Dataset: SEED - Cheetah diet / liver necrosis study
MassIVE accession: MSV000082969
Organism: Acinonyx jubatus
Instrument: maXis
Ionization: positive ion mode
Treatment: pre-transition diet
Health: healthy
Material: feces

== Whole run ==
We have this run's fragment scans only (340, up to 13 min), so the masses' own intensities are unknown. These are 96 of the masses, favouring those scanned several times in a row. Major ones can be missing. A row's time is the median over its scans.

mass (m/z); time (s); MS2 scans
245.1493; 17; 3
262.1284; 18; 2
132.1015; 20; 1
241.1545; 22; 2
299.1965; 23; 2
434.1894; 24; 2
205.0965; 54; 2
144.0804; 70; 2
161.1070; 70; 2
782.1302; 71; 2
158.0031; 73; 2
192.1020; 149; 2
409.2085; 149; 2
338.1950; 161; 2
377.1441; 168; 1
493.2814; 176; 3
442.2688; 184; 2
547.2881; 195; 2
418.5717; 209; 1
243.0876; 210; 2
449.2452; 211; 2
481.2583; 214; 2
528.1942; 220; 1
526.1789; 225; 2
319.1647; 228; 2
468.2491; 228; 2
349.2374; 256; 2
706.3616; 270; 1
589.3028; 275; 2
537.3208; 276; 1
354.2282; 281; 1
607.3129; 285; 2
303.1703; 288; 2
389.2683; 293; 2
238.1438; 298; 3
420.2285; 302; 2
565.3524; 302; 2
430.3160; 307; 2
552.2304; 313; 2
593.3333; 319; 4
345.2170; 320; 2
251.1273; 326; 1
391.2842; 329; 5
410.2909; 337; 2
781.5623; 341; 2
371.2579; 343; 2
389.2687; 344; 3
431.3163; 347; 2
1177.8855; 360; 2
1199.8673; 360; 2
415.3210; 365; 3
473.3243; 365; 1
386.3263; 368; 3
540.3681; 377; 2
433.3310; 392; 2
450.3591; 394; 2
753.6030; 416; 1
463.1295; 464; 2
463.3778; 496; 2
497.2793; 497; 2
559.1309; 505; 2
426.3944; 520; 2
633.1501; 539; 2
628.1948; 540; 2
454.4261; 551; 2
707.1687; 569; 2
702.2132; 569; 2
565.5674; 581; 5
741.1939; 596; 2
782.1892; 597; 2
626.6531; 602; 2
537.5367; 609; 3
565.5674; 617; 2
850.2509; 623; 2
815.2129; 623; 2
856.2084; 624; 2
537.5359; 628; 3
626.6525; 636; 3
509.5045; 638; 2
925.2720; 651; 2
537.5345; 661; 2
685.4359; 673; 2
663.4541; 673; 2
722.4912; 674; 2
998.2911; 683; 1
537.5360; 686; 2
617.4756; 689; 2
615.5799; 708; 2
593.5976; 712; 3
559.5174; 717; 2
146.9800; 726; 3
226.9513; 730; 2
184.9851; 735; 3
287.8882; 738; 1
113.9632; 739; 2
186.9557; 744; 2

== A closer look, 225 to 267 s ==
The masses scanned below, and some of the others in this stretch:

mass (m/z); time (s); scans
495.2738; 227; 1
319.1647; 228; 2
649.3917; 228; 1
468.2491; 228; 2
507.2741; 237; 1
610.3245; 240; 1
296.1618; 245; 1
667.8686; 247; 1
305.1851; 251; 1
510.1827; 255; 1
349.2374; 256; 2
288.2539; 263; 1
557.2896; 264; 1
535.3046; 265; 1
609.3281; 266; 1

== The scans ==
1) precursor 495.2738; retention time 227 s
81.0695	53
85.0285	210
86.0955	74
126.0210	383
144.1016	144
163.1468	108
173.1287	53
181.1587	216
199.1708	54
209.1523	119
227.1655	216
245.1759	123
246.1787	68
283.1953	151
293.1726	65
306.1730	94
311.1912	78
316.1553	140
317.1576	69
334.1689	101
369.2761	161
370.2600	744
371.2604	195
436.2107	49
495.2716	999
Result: Ion C22H43N2O8S+, likely [M+H]+ of C22H42N2O8S; structure open.
Chance of each structure for C22H42N2O8S [M+H]+:
  C[N+](C)(C)CC(CC(=O)[O-])OC(=O)CCCCCCCCCCCC(=O)NCCS(=O)(=O)O (in silico), p=0.21
  other, p=0.79
Peak formulas, by exact mass:
  81.0695: C6H9+
  85.0285: C4H5O2+
  86.0955: C5H12N+
  126.0210: C2H8NO3S+
  144.1016: C7H14NO2+
  163.1468: C12H19+
  173.1287: C8H17N2O2+
  181.1587: C12H21O+
  209.1523: C13H21O2+
  227.1655: C16H21N+•
  245.1759: C16H23NO+•
  306.1730: C14H28NO4S+
  311.1912: C17H29NO2S+•
  316.1553: C15H26NO4S+
  334.1689: C15H28NO5S+
  495.2716: C22H43N2O8S+ precursor

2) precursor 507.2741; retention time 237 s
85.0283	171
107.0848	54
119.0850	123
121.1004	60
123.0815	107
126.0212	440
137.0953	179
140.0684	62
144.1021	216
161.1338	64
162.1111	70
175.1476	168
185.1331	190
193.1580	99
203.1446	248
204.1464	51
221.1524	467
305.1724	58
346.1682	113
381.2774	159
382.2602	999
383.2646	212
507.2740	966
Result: Tentative composition C23H43N2O8S+.
Peak formulas, by exact mass:
  85.0283: C4H5O2+
  107.0848: C8H11+
  119.0850: C9H11+
  121.1004: C9H13+
  126.0212: C2H8NO3S+
  137.0953: C9H13O+
  144.1021: C7H14NO2+
  162.1111: C7H16NO3+
  175.1476: C13H19+
  193.1580: C13H21O+
  221.1524: C14H21O2+
  346.1682: C16H28NO5S+
  382.2602: C18H40NO5S+
  507.2740: C23H43N2O8S+ precursor

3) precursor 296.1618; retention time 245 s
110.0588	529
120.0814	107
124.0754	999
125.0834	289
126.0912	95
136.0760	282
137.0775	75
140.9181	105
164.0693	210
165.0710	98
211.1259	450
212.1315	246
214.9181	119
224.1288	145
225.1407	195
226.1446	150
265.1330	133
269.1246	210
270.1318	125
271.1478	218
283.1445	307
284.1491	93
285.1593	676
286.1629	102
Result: Small ions: 136.0760 C8H10NO+, 126.0912 C7H12NO+, 124.0754 C7H10NO+. Commonly read as 136.0760 (tyrosine immonium), though other structures fit.

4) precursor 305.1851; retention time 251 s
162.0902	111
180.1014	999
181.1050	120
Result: Ranked ion formulas (unconfirmed): C17H25N2O3+, score 0.63. The first would be C17H24N2O3 as [M+H]+. Under C17H25N2O3+: assigned product ions: 180.1014 C10H14NO2+, 162.0902 C10H12NO+.

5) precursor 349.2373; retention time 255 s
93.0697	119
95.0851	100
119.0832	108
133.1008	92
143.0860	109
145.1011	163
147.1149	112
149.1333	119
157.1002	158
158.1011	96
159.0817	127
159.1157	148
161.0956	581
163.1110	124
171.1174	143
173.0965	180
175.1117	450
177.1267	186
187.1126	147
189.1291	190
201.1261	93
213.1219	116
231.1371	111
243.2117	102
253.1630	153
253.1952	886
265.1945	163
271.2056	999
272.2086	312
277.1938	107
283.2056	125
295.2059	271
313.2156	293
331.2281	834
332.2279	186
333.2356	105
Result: [M+H]+ of C21H32O4; best candidate, uncertain: Alfadolone, CC12CC(=O)C3C(CCC4CC(O)CCC43C)C1CCC2C(=O)CO. Likely class: Steroids and steroid derivatives.
Chance of each structure for C21H32O4 [M+H]+:
  Alfadolone, CC12CC(=O)C3C(CCC4CC(O)CCC43C)C1CCC2C(=O)CO, p=0.52
  CC(=O)C1(O)CCC2C3CCC4CC(O)CCC4(C)C3C(=O)CC21C, p=0.19
  CC12CCC3C(CCC4=CC(=O)CC(O)C43C)C1CCC2C(O)CO, p=0.05
  CC(=O)C1CCC2C3CCC4CC(O)C(O)CC4(C)C3C(=O)CC12C, p=0.03
  other, p=0.21
Peak formulas, by exact mass:
  93.0697: C7H9+
  95.0851: C7H11+
  133.1008: C10H13+
  143.0860: C11H11+
  145.1011: C11H13+
  157.1002: C12H13+
  159.1157: C12H15+
  161.0956: C11H13O+
  163.1110: C11H15O+
  171.1174: C13H15+
  173.0965: C12H13O+
  175.1117: C12H15O+
  177.1267: C12H17O+
  201.1261: C14H17O+
  231.1371: C15H19O2+
  253.1952: C19H25+
  265.1945: C20H25+
  271.2056: C19H27O+ (loss of C2H6O3)
  277.1938: C21H25+
  283.2056: C20H27O+
  295.2059: C21H27O+ (loss of 3 H2O)
  313.2156: C21H29O2+ (loss of 2 H2O)

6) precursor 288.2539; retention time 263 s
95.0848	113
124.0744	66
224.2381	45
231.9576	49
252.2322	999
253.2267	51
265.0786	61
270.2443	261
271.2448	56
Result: Ranked ion formulas (unconfirmed): C16H34NO3+, score 0.89. The first would be C16H33NO3 as [M+H]+. Under C16H34NO3+: fragments: 252.2322 C16H30NO+, 124.0744 C7H10NO+, 95.0848 C7H11+. Mass differences fit 2 H2O to 252.2322.

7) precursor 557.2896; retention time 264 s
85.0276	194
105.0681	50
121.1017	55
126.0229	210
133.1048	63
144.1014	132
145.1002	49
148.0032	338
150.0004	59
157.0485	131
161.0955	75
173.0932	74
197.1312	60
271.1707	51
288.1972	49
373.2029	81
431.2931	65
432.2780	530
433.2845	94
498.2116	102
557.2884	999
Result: Small ions: 145.1002 C11H13+, 121.1017 C9H13+, 85.0276 C4H5O2+.

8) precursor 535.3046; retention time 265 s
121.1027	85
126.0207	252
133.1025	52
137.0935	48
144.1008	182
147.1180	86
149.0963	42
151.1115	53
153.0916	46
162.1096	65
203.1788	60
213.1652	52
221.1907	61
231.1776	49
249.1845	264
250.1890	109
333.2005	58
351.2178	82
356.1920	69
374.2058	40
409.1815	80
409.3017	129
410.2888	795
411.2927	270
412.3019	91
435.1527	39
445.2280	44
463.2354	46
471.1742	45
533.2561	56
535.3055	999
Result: Tentative composition C25H47N2O8S+.
Chance of each structure for C25H46N2O8S [M+H]+:
  C[N+](C)(C)CC(CC(=O)[O-])OC(=O)CCCCCCCC=CCCCCCC(=O)NCCS(=O)(=O)O (in silico), p=0.22
  other, p=0.78
Peak formulas, by exact mass:
  144.1008: C7H14NO2+
  149.0963: C10H13O+
  151.1115: C10H15O+
  203.1788: C15H23+
  221.1907: C15H25O+
  231.1776: C13H27OS+
  249.1845: C16H25O2+
  333.2005: C15H29N2O6+
  351.2178: C17H35O5S+
  410.2888: C23H40NO5+
  463.2354: C22H39O8S+ (loss of C3H8N2)
  535.3055: C25H47N2O8S+ precursor

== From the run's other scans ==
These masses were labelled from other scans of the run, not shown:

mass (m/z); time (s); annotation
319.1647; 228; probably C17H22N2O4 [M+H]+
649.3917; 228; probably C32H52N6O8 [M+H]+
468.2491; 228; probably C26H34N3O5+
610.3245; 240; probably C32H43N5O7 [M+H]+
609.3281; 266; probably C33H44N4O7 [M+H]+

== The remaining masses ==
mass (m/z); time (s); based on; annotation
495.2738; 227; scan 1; probably C22H42N2O8S [M+H]+
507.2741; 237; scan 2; tentatively C23H43N2O8S+
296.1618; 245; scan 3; unknown
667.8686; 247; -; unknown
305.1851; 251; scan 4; unknown
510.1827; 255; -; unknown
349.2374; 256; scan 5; tentatively Alfadolone, C21H32O4 [M+H]+
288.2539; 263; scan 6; unknown
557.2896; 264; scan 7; unknown
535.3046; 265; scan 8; tentatively C25H47N2O8S+